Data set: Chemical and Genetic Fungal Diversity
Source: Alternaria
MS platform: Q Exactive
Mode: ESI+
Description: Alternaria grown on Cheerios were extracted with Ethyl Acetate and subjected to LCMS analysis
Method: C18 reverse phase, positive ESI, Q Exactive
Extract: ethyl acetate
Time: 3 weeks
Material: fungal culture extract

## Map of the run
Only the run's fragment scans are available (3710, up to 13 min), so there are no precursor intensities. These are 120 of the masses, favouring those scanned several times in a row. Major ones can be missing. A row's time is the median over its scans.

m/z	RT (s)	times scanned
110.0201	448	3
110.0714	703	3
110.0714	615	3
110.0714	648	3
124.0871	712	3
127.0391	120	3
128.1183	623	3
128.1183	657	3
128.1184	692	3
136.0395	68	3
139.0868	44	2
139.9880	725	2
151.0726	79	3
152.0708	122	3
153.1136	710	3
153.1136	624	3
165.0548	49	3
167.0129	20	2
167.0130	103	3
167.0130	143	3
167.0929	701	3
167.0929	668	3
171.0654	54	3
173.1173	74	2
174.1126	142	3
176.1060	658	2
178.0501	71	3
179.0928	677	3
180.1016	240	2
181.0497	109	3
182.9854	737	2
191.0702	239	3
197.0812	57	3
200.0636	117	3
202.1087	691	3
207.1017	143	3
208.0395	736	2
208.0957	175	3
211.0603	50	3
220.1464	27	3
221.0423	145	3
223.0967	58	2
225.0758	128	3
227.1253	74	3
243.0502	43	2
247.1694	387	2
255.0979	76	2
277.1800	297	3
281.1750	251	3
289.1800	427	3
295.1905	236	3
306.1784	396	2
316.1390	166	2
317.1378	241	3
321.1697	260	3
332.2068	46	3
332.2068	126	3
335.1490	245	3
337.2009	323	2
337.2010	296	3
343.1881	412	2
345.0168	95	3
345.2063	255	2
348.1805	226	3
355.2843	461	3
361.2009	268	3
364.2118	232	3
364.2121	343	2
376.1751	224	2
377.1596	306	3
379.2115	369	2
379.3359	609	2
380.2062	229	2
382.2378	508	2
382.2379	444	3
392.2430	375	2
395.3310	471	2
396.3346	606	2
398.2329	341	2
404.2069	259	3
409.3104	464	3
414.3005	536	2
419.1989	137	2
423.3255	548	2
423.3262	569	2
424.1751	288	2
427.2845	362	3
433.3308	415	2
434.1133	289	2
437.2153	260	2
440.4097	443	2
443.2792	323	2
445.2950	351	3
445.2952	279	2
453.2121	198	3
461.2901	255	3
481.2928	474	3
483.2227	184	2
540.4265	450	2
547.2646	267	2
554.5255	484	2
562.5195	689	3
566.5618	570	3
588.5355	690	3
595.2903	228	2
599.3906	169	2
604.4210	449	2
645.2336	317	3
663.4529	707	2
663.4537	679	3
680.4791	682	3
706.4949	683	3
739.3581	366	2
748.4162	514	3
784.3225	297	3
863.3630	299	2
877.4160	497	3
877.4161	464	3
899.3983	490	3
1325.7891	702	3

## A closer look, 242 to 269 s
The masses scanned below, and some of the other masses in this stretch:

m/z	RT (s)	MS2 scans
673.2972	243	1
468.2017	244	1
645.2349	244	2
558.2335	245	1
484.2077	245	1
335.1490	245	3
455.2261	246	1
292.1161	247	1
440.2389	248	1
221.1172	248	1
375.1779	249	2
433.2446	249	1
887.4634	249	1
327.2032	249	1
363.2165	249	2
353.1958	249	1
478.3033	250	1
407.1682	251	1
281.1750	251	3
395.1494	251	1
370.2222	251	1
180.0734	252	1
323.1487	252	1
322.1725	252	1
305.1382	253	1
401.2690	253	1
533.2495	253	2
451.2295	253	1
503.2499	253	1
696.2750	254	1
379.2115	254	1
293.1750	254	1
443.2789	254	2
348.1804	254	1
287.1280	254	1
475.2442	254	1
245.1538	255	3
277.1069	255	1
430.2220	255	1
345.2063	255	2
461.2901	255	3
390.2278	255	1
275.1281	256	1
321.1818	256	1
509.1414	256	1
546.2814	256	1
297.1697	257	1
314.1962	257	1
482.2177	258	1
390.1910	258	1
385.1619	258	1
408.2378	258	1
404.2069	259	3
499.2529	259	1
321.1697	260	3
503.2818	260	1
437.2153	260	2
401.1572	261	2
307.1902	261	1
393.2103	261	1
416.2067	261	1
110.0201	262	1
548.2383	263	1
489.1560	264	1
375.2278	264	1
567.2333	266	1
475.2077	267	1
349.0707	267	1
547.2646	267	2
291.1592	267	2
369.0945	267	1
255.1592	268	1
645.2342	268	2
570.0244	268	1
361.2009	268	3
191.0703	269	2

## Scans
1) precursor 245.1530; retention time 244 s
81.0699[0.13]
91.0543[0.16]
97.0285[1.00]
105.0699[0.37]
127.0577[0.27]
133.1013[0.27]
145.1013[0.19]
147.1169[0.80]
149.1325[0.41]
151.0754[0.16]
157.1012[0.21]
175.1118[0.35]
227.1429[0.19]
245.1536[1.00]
Composition C16H21O2+; not identified further.
Peaks: m/z 81.0699 C6H9+ | m/z 91.0543 C7H7+ | m/z 97.0285 C5H5O2+ | m/z 105.0699 C8H9+ | m/z 133.1013 C10H13+ | m/z 145.1013 C11H13+ | m/z 147.1169 C11H15+ (C5H6O2 lost) | m/z 149.1325 C11H17+ (C5H4O2 lost) | m/z 151.0754 C9H11O2+ (C7H10 lost) | m/z 157.1012 C12H13+ (C4H8O2 lost) | m/z 175.1118 C12H15O+ (C4H6O lost) | m/z 227.1429 C16H19O+ (H2O lost) | m/z 245.1536 precursor

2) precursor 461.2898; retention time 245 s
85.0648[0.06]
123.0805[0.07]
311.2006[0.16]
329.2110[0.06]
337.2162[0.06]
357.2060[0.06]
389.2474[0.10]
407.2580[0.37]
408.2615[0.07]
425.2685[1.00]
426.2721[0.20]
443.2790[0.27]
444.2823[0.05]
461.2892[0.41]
C27H41O6+; most likely C27H40O6 as [M+H]+. No structure assigned. Class: Steroids and steroid derivatives.
Peaks: m/z 85.0648 C5H9O+ | m/z 123.0805 C8H11O+ | m/z 311.2006 C21H27O2+ | m/z 329.2110 C21H29O3+ | m/z 357.2060 C22H29O4+ | m/z 389.2474 C27H33O2+ | m/z 407.2580 C27H35O3+ (3 H2O lost) | m/z 425.2685 C27H37O4+ (2 H2O lost) | m/z 443.2790 C27H39O5+ (H2O lost) | m/z 461.2892 precursor

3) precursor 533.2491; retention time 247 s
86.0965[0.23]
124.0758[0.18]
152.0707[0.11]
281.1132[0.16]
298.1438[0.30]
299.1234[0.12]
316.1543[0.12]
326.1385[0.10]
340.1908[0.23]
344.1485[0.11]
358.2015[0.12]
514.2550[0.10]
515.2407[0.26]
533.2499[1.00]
Ion formula probably C27H37N2O9+. This scan alone may not settle the call.
Peaks: m/z 86.0965 C5H12N+ | m/z 124.0758 C7H10NO+ | m/z 152.0707 C8H10NO2+ | m/z 281.1132 C13H17N2O5+ | m/z 298.1438 C18H20NO3+ | m/z 299.1234 C13H19N2O6+ | m/z 316.1543 C18H22NO4+ | m/z 326.1385 C19H20NO4+ | m/z 340.1908 C21H26NO3+ | m/z 344.1485 C19H22NO5+ | m/z 358.2015 C21H28NO4+ | m/z 515.2407 C27H35N2O8+ (H2O lost) | m/z 533.2499 precursor

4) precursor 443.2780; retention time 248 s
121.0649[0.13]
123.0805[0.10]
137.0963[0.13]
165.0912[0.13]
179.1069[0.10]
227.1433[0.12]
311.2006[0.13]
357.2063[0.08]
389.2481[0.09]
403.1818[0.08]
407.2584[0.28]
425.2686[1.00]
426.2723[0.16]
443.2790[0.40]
Comes out with scan 2, and the two masses fit one molecule, C27H40O6, as [M+H]+ there and [M+H-H2O]+ here. So this ion is probably C27H39O5+.
Chance of each structure for C27H38O5 [M+H]+: CC1CCC2(OC1)OC1CC3C4CC=C5CC(=O)CCC5(C)C4CC(=O)C3(C)C1(O)C2C, p=13% | not listed, p=87%
Peaks: m/z 121.0649 C8H9O+ | m/z 123.0805 C8H11O+ | m/z 137.0963 C9H13O+ | m/z 165.0912 C10H13O2+ | m/z 179.1069 C11H15O2+ | m/z 227.1433 C16H19O+ | m/z 311.2006 C21H27O2+ | m/z 357.2063 C22H29O4+ (C5H10O lost) | m/z 389.2481 C27H33O2+ (3 H2O lost) | m/z 407.2584 C27H35O3+ (2 H2O lost) | m/z 425.2686 C27H37O4+ (H2O lost) | m/z 443.2790 precursor

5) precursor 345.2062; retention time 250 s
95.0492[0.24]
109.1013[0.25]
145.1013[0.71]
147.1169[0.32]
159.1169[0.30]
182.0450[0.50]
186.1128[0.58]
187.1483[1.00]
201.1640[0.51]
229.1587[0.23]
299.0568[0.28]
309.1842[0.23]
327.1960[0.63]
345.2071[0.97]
Composition C21H29O4+; not identified further.
Peaks: m/z 95.0492 C6H7O+ | m/z 109.1013 C8H13+ | m/z 145.1013 C11H13+ | m/z 147.1169 C11H15+ | m/z 159.1169 C12H15+ | m/z 187.1483 C14H19+ | m/z 201.1640 C15H21+ | m/z 229.1587 C16H21O+ | m/z 309.1842 C21H25O2+ (2 H2O lost) | m/z 327.1960 C21H27O3+ (H2O lost) | m/z 345.2071 precursor

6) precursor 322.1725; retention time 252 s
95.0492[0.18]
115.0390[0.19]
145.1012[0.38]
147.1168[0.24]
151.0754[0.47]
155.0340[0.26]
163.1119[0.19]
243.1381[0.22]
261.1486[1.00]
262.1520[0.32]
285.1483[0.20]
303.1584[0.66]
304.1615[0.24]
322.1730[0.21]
Low-mass fragments fit 163.1119 C11H15O+, 155.0340 C7H7O4+, 151.0754 C9H11O2+, 115.0390 C5H7O3+, 95.0492 C6H7O+. No formula scored well. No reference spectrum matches.

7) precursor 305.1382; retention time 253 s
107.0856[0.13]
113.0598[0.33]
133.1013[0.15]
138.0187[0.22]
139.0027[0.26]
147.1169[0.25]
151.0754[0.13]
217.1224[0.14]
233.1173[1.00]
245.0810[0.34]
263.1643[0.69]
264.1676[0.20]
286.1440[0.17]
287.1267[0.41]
C17H21O5+; most likely C17H20O5 as [M+H]+. No structure assigned.
Peaks: m/z 107.0856 C8H11+ | m/z 113.0598 C6H9O2+ | m/z 133.1013 C10H13+ | m/z 147.1169 C11H15+ | m/z 151.0754 C9H11O2+ | m/z 217.1224 C14H17O2+ (C3H4O3 lost) | m/z 233.1173 C14H17O3+ (C3H4O2 lost) | m/z 245.0810 C14H13O4+ (C3H8O lost)

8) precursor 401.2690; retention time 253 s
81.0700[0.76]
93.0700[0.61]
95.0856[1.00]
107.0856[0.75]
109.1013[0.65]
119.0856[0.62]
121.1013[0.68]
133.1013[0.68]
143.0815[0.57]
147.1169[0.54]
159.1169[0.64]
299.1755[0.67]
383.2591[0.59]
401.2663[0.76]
Neutral losses: H2O to 383.2591. Low-mass fragments fit 159.1169 C12H15+, 147.1169 C11H15+, 143.0815 C6H11N2O2+, 133.1013 C10H13+, 121.1013 C9H13+, 119.0856 C9H11+, 109.1013 C8H13+, 107.0856 C8H11+, 95.0856 C7H11+, 93.0700 C7H9+, 81.0700 C6H9+. No formula scored well. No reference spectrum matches.

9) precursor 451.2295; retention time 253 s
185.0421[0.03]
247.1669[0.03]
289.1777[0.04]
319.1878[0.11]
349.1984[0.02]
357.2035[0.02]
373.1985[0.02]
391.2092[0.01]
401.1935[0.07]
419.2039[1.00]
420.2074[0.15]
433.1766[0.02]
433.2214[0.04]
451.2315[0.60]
C22H36NaO8+; most likely C22H36O8 as [M+Na]+. No structure assigned.
Peaks: m/z 319.1878 C17H28NaO4+ | m/z 419.2039 C21H32NaO7+ (CH4O lost) | m/z 451.2315 precursor

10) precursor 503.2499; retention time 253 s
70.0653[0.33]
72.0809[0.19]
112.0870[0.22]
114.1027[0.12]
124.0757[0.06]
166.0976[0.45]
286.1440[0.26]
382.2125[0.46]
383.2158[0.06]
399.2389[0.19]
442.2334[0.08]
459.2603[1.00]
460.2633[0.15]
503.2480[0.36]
C25H35N4O7+; most likely C25H34N4O7 as [M+H]+. No structure assigned.
Peaks: m/z 70.0653 C4H8N+ | m/z 72.0809 C4H10N+ | m/z 112.0870 C5H10N3+ | m/z 114.1027 C5H12N3+ | m/z 124.0757 C7H10NO+ | m/z 166.0976 C8H12N3O+ | m/z 286.1440 C17H20NO3+ | m/z 382.2125 C22H28N3O3+ | m/z 442.2334 C24H32N3O5+ (CH3NO2 lost) | m/z 459.2603 C24H35N4O5+ (CO2 lost) | m/z 503.2480 precursor

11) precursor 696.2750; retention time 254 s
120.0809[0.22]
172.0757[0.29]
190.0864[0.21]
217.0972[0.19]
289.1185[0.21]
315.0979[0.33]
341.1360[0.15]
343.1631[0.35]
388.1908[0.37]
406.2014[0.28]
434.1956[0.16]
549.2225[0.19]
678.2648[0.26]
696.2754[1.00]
Neutral losses: H2O to 678.2648. Candidate ion formulas, none certain: C33H41F3N3O10+ 0.74; C35H42N3O12+ 0.08. The first would be C33H40F3N3O10 as [M+H]+. Assuming C33H41F3N3O10+: peaks explained: 678.2648 C33H39F3N3O9+, 388.1908 C25H26NO3+, 343.1631 C17H22F3N2O2+, 289.1185 C15H17N2O4+, 217.0972 C12H13N2O2+, 190.0864 C11H12NO2+, 172.0757 C11H10NO+, 120.0809 C8H10N+. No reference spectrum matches.

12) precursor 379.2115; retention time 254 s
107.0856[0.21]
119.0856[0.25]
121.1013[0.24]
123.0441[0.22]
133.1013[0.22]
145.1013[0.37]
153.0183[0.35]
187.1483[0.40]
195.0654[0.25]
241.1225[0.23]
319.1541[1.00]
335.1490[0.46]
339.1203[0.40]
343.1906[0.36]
C21H31O6+; most likely C21H30O6 as [M+H]+. No structure assigned.
Peaks: m/z 107.0856 C8H11+ | m/z 119.0856 C9H11+ | m/z 121.1013 C9H13+ | m/z 123.0441 C7H7O2+ | m/z 133.1013 C10H13+ | m/z 145.1013 C11H13+ | m/z 153.0183 C7H5O4+ | m/z 187.1483 C14H19+ | m/z 195.0654 C10H11O4+ | m/z 319.1541 C18H23O5+ (C3H8O lost) | m/z 335.1490 C18H23O6+ (C3H8 lost) | m/z 343.1906 C21H27O4+ (2 H2O lost)

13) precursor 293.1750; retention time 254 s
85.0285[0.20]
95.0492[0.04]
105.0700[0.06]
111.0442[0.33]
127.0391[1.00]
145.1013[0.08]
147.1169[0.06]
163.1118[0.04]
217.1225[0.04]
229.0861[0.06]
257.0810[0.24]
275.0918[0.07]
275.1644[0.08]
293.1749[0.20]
Composition C17H25O4+; not identified further.
Peaks: m/z 85.0285 C4H5O2+ | m/z 105.0700 C8H9+ | m/z 111.0442 C6H7O2+ | m/z 127.0391 C6H7O3+ | m/z 145.1013 C11H13+ | m/z 147.1169 C11H15+ | m/z 217.1225 C14H17O2+ (C3H8O2 lost) | m/z 275.1644 C17H23O3+ (H2O lost) | m/z 293.1749 precursor

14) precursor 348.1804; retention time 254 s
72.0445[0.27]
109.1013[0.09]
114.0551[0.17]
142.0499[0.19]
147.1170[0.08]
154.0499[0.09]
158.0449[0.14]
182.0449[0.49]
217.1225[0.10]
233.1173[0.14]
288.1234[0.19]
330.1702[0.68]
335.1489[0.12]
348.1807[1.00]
C19H26NO5+; most likely C19H25NO5 as [M+H]+. No structure assigned.
Peaks: m/z 72.0445 C3H6NO+ | m/z 109.1013 C8H13+ | m/z 114.0551 C5H8NO2+ | m/z 142.0499 C6H8NO3+ | m/z 147.1170 C11H15+ | m/z 154.0499 C7H8NO3+ | m/z 158.0449 C6H8NO4+ | m/z 182.0449 C8H8NO4+ | m/z 217.1225 C14H17O2+ | m/z 233.1173 C14H17O3+ | m/z 288.1234 C16H18NO4+ (C3H8O lost) | m/z 330.1702 C19H24NO4+ (H2O lost) | m/z 348.1807 precursor

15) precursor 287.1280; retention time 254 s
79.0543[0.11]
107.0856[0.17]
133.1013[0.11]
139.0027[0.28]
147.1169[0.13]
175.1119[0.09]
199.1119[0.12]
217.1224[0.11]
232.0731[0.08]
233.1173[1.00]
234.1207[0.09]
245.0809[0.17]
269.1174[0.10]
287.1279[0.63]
Comes out with scan 7, and the two masses fit one molecule, C17H20O5, as [M+H]+ there and [M+H-H2O]+ here. So this ion is probably C17H19O4+.
Peaks: m/z 79.0543 C6H7+ | m/z 107.0856 C8H11+ | m/z 133.1013 C10H13+ | m/z 147.1169 C11H15+ | m/z 175.1119 C12H15O+ | m/z 199.1119 C14H15O+ (C3H4O3 lost) | m/z 217.1224 C14H17O2+ (C3H2O2 lost) | m/z 233.1173 C14H17O3+ (C3H2O lost) | m/z 245.0809 C14H13O4+ (C3H6 lost) | m/z 269.1174 C17H17O3+ (H2O lost) | m/z 287.1279 precursor

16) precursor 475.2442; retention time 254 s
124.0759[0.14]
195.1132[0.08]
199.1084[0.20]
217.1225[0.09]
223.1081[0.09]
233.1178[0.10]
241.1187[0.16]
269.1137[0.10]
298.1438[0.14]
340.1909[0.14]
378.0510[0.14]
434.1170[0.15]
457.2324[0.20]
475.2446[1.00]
Ion formula probably C25H35N2O7+.
Peaks: m/z 124.0759 C7H10NO+ | m/z 195.1132 C10H15N2O2+ | m/z 199.1084 C9H15N2O3+ | m/z 217.1225 C14H17O2+ | m/z 223.1081 C11H15N2O3+ | m/z 233.1178 C14H17O3+ | m/z 241.1187 C11H17N2O4+ | m/z 269.1137 C12H17N2O5+ | m/z 298.1438 C18H20NO3+ | m/z 340.1909 C21H26NO3+ | m/z 457.2324 C25H33N2O6+ (H2O lost) | m/z 475.2446 precursor

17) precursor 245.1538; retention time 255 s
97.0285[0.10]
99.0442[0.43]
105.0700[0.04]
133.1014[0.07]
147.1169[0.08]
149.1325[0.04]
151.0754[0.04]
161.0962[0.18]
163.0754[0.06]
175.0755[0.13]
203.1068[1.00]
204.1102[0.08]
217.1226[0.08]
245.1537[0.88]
Composition C16H21O2+; not identified further.
Peaks: m/z 97.0285 C5H5O2+ | m/z 99.0442 C5H7O2+ | m/z 105.0700 C8H9+ | m/z 133.1014 C10H13+ | m/z 147.1169 C11H15+ (C5H6O2 lost) | m/z 149.1325 C11H17+ (C5H4O2 lost) | m/z 161.0962 C11H13O+ (C5H8O lost) | m/z 163.0754 C10H11O2+ (C6H10 lost) | m/z 175.0755 C11H11O2+ (C5H10 lost) | m/z 203.1068 C13H15O2+ (C3H6 lost) | m/z 217.1226 C14H17O2+ (C2H4 lost) | m/z 245.1537 precursor

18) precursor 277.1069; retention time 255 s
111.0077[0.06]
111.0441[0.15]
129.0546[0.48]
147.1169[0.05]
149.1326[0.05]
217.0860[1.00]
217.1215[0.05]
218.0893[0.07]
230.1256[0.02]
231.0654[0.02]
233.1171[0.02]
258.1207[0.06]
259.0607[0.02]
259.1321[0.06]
C15H17O5+; most likely C15H16O5 as [M+H]+. No structure assigned. This scan alone may not settle the call.
Peaks: m/z 111.0077 C5H3O3+ | m/z 111.0441 C6H7O2+ | m/z 129.0546 C6H9O3+ | m/z 147.1169 C11H15+ | m/z 217.0860 C13H13O3+ (C2H4O2 lost)

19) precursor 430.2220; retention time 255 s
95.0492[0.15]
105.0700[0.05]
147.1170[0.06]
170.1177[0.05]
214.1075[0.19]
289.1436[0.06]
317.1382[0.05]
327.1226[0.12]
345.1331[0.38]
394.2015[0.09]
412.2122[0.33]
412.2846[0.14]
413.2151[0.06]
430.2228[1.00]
Ion formula probably C24H32NO6+. This scan alone may not settle the call.
Peaks: m/z 95.0492 C6H7O+ | m/z 105.0700 C8H9+ | m/z 147.1170 C11H15+ | m/z 170.1177 C9H16NO2+ | m/z 214.1075 C10H16NO4+ | m/z 289.1436 C17H21O4+ | m/z 317.1382 C18H21O5+ | m/z 327.1226 C19H19O5+ | m/z 345.1331 C19H21O6+ (C5H11N lost) | m/z 394.2015 C24H28NO4+ (2 H2O lost) | m/z 412.2122 C24H30NO5+ (H2O lost) | m/z 430.2228 precursor

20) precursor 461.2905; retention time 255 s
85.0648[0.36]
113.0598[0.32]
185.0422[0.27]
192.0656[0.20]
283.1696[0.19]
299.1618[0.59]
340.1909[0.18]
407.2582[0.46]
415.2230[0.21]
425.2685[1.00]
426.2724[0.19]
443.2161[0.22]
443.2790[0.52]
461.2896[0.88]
C27H41O6+; most likely C27H40O6 as [M+H]+. No structure assigned.
Peaks: m/z 85.0648 C5H9O+ | m/z 113.0598 C6H9O2+ | m/z 283.1696 C19H23O2+ | m/z 407.2582 C27H35O3+ (3 H2O lost) | m/z 425.2685 C27H37O4+ (2 H2O lost) | m/z 443.2790 C27H39O5+ (H2O lost) | m/z 461.2896 precursor

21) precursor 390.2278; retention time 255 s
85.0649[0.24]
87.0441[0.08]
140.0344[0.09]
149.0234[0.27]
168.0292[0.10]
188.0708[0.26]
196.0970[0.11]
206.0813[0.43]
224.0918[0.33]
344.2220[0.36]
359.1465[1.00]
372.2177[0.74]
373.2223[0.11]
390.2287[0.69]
Composition C22H32NO5+; not identified further.
Peaks: m/z 85.0649 C5H9O+ | m/z 87.0441 C4H7O2+ | m/z 140.0344 C6H6NO3+ | m/z 149.0234 C8H5O3+ | m/z 168.0292 C7H6NO4+ | m/z 188.0708 C11H10NO2+ | m/z 196.0970 C10H14NO3+ | m/z 206.0813 C11H12NO3+ | m/z 224.0918 C11H14NO4+ | m/z 344.2220 C21H30NO3+ (CH2O2 lost) | m/z 372.2177 C22H30NO4+ (H2O lost) | m/z 390.2287 precursor

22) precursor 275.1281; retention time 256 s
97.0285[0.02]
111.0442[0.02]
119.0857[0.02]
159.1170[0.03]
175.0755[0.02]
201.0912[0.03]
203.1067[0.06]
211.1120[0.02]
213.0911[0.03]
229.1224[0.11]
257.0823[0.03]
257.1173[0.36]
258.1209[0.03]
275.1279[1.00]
Composition C16H19O4+; not identified further.
Peaks: m/z 97.0285 C5H5O2+ | m/z 111.0442 C6H7O2+ | m/z 119.0857 C9H11+ | m/z 159.1170 C12H15+ | m/z 175.0755 C11H11O2+ | m/z 201.0912 C13H13O2+ (C3H6O2 lost) | m/z 203.1067 C13H15O2+ (C3H4O2 lost) | m/z 211.1120 C15H15O+ (CH2O2 + H2O lost) | m/z 213.0911 C14H13O2+ (C2H6O2 lost) | m/z 229.1224 C15H17O2+ (CH2O2 lost) | m/z 257.1173 C16H17O3+ (H2O lost) | m/z 275.1279 precursor

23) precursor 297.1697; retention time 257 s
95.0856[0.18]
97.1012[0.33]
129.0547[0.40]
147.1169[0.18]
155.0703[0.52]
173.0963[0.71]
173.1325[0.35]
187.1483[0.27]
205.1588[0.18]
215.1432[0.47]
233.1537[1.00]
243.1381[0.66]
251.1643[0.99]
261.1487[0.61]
Composition C16H25O5+; not identified further.
Peaks: m/z 95.0856 C7H11+ | m/z 97.1012 C7H13+ | m/z 129.0547 C6H9O3+ | m/z 147.1169 C11H15+ | m/z 155.0703 C8H11O3+ | m/z 173.1325 C13H17+ | m/z 187.1483 C14H19+ | m/z 205.1588 C14H21O+ (C2H4O4 lost) | m/z 215.1432 C15H19O+ | m/z 233.1537 C15H21O2+ (CH2O2 + H2O lost) | m/z 243.1381 C16H19O2+ (3 H2O lost) | m/z 251.1643 C15H23O3+ (CH2O2 lost) | m/z 261.1487 C16H21O3+ (2 H2O lost)

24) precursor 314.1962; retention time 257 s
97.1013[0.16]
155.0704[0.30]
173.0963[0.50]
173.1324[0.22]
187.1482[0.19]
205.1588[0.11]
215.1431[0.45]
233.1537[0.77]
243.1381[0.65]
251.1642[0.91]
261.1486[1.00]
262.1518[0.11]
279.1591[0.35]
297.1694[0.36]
C16H28NO5+; most likely C16H24O5 as [M+NH4]+. No structure assigned.
Peaks: m/z 97.1013 C7H13+ | m/z 155.0704 C8H11O3+ | m/z 173.1324 C13H17+ | m/z 187.1482 C14H19+ | m/z 205.1588 C14H21O+ | m/z 215.1431 C15H19O+ | m/z 233.1537 C15H21O2+ | m/z 243.1381 C16H19O2+ | m/z 251.1642 C15H23O3+ (CH5NO2 lost) | m/z 261.1486 C16H21O3+ (2 H2O + NH3 lost) | m/z 279.1591 C16H23O4+ (H2O + NH3 lost) | m/z 297.1694 C16H25O5+ (NH3 lost)

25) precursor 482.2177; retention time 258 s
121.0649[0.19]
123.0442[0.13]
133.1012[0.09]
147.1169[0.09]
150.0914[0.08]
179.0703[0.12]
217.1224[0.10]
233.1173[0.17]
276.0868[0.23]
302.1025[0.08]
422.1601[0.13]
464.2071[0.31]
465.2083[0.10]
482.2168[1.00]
Ion formula probably C27H32NO7+.
Peaks: m/z 121.0649 C8H9O+ | m/z 123.0442 C7H7O2+ | m/z 133.1012 C10H13+ | m/z 147.1169 C11H15+ | m/z 150.0914 C9H12NO+ | m/z 179.0703 C10H11O3+ | m/z 217.1224 C14H17O2+ | m/z 233.1173 C14H17O3+ | m/z 276.0868 C14H14NO5+ | m/z 302.1025 C16H16NO5+ | m/z 422.1601 C24H24NO6+ (C3H8O lost) | m/z 464.2071 C27H30NO6+ (H2O lost) | m/z 482.2168 precursor

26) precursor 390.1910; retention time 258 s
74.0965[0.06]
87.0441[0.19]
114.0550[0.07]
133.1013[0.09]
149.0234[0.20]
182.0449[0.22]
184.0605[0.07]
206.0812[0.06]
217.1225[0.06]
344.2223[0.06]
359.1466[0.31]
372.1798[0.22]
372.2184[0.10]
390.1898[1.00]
C21H28NO6+; most likely C21H27NO6 as [M+H]+. No structure assigned.
Peaks: m/z 74.0965 C4H12N+ | m/z 87.0441 C4H7O2+ | m/z 114.0550 C5H8NO2+ | m/z 133.1013 C10H13+ | m/z 149.0234 C8H5O3+ | m/z 182.0449 C8H8NO4+ | m/z 184.0605 C8H10NO4+ | m/z 206.0812 C11H12NO3+ | m/z 217.1225 C14H17O2+ | m/z 372.1798 C21H26NO5+ (H2O lost) | m/z 390.1898 precursor

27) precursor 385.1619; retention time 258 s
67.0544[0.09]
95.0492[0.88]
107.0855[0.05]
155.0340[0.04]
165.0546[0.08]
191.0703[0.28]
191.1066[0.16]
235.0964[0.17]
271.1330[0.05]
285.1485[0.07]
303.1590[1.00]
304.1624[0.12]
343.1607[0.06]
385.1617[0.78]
C20H26NaO6+; most likely C20H26O6 as [M+Na]+. No structure assigned.
Peaks: m/z 67.0544 C5H7+ | m/z 95.0492 C6H7O+ | m/z 107.0855 C8H11+ | m/z 155.0340 C7H7O4+ | m/z 165.0546 C9H9O3+ | m/z 191.0703 C11H11O3+ | m/z 191.1066 C12H15O2+ | m/z 235.0964 C13H15O4+ | m/z 271.1330 C17H19O3+ | m/z 285.1485 C18H21O3+ | m/z 303.1590 C18H23O4+ (C2H3NaO2 lost) | m/z 385.1617 precursor

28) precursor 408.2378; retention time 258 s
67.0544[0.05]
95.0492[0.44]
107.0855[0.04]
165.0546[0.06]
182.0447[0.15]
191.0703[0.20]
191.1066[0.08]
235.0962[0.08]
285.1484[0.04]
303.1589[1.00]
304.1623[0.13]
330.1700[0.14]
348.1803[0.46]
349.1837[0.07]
Ion formula probably C22H34NO6+.
Peaks: m/z 67.0544 C5H7+ | m/z 95.0492 C6H7O+ | m/z 107.0855 C8H11+ | m/z 165.0546 C9H9O3+ | m/z 182.0447 C8H8NO4+ | m/z 191.0703 C11H11O3+ | m/z 191.1066 C12H15O2+ | m/z 235.0962 C13H15O4+ | m/z 303.1589 C18H23O4+ | m/z 330.1700 C19H24NO4+ | m/z 348.1803 C19H26NO5+ (C3H8O lost)

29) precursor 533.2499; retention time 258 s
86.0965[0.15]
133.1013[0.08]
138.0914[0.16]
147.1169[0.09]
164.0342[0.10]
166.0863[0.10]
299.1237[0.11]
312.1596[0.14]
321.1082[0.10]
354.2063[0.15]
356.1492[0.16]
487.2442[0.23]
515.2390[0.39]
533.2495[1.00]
C27H37N2O9+; most likely C27H36N2O9 as [M+H]+. No structure assigned.
Peaks: m/z 86.0965 C5H12N+ | m/z 133.1013 C10H13+ | m/z 138.0914 C8H12NO+ | m/z 147.1169 C11H15+ | m/z 164.0342 C8H6NO3+ | m/z 166.0863 C9H12NO2+ | m/z 299.1237 C13H19N2O6+ | m/z 312.1596 C19H22NO3+ | m/z 321.1082 C15H17N2O6+ | m/z 354.2063 C22H28NO3+ | m/z 356.1492 C20H22NO5+ | m/z 487.2442 C26H35N2O7+ (CH2O2 lost) | m/z 515.2390 C27H35N2O8+ (H2O lost) | m/z 533.2495 precursor

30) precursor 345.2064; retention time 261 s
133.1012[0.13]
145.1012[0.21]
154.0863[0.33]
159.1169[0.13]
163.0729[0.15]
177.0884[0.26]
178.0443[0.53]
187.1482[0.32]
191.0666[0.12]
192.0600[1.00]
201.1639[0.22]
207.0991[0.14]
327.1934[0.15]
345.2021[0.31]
Composition C21H29O4+; not identified further.

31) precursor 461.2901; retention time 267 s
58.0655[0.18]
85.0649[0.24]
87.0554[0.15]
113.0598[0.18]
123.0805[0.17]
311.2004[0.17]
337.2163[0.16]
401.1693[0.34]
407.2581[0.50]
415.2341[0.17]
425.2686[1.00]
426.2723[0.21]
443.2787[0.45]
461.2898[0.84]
C27H41O6+; most likely C27H40O6 as [M+H]+. No structure assigned.
Peaks: m/z 85.0649 C5H9O+ | m/z 113.0598 C6H9O2+ | m/z 123.0805 C8H11O+ | m/z 311.2004 C21H27O2+ | m/z 407.2581 C27H35O3+ (3 H2O lost) | m/z 425.2686 C27H37O4+ (2 H2O lost) | m/z 443.2787 C27H39O5+ (H2O lost) | m/z 461.2898 precursor

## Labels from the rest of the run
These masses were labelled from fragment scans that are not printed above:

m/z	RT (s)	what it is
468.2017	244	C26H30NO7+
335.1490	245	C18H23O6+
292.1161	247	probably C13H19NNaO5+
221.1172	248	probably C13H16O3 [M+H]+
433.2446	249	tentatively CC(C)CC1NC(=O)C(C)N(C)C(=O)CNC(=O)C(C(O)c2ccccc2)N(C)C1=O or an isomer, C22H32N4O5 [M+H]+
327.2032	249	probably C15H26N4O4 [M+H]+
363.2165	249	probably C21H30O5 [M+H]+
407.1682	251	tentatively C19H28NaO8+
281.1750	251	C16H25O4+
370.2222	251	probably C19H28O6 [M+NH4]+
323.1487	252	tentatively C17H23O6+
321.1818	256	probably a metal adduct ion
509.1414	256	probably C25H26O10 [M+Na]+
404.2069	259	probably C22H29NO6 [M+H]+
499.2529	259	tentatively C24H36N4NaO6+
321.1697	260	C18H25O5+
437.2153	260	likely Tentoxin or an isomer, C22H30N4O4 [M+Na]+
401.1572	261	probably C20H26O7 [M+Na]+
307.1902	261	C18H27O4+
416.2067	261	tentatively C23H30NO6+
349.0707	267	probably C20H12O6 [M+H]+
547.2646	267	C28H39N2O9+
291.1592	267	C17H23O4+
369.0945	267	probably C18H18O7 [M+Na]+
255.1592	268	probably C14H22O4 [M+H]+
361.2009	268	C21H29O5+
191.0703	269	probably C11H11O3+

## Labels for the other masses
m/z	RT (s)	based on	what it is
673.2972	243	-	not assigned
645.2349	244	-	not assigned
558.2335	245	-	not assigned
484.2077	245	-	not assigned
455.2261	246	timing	probably [M+Na]+ of the molecule that gives 433.2446 (C22H32N4O5)
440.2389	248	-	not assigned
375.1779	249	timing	probably [M+Na]+ of the molecule that gives 370.2222 (C19H28O6)
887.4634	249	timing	probably [2M+Na]+ of the molecule that gives 433.2446 (C22H32N4O5)
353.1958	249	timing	probably [M+H]+ of the molecule that gives 370.2222 (C19H28O6)
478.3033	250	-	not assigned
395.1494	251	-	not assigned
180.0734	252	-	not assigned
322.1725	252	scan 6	not assigned
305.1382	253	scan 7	probably C17H20O5 [M+H]+
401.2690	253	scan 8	not assigned
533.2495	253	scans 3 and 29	probably C27H36N2O9 [M+H]+
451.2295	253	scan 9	probably C22H36O8 [M+Na]+
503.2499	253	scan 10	probably C25H34N4O7 [M+H]+
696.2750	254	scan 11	not assigned
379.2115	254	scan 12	probably C21H30O6 [M+H]+
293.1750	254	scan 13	C17H25O4+
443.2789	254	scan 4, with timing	probably [M+H-H2O]+ of the molecule that gives 461.2901 (C27H40O6)
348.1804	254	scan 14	probably C19H25NO5 [M+H]+
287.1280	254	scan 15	C17H19O4+
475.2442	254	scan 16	tentatively C25H35N2O7+
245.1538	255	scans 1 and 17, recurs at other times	C16H21O2+ (perhaps background, or a peak's tail)
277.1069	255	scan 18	probably C15H16O5 [M+H]+
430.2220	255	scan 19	tentatively C24H32NO6+
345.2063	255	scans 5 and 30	C21H29O4+
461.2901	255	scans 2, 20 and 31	probably C27H40O6 [M+H]+
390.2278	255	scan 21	C22H32NO5+
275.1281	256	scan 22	C16H19O4+
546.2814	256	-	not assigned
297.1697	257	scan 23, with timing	probably [M+H]+ of the molecule that gives 314.1962 (C16H24O5)
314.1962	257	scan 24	probably C16H24O5 [M+NH4]+
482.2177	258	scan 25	tentatively C27H32NO7+
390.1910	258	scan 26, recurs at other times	probably C21H27NO6 [M+H]+ (perhaps background, or a peak's tail)
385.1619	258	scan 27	probably C20H26O6 [M+Na]+
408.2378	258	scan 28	tentatively C22H34NO6+
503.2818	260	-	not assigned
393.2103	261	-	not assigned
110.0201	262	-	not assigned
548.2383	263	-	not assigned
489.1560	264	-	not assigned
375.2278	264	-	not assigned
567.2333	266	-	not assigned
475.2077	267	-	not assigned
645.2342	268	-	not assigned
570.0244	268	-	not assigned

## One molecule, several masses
- At 249 s, 3 masses probably come from one molecule, tentatively CC(C)CC1NC(=O)C(C)N(C)C(=O)CNC(=O)C(C(O)c2ccccc2)N(C)C1=O or an isomer (C22H32N4O5): 433.2446 [M+H]+, 455.2261 [M+Na]+ and 887.4634 [2M+Na]+.
- At 251 s, 3 masses probably come from one molecule, C19H28O6: 370.2222 [M+NH4]+, 353.1958 [M+H]+ and 375.1779 [M+Na]+.
- At 255 s, 2 masses probably come from one molecule, C27H40O6: 461.2901 [M+H]+ and 443.2789 [M+H-H2O]+.
- At 257 s, 2 masses probably come from one molecule, C16H24O5: 314.1962 [M+NH4]+ and 297.1697 [M+H]+.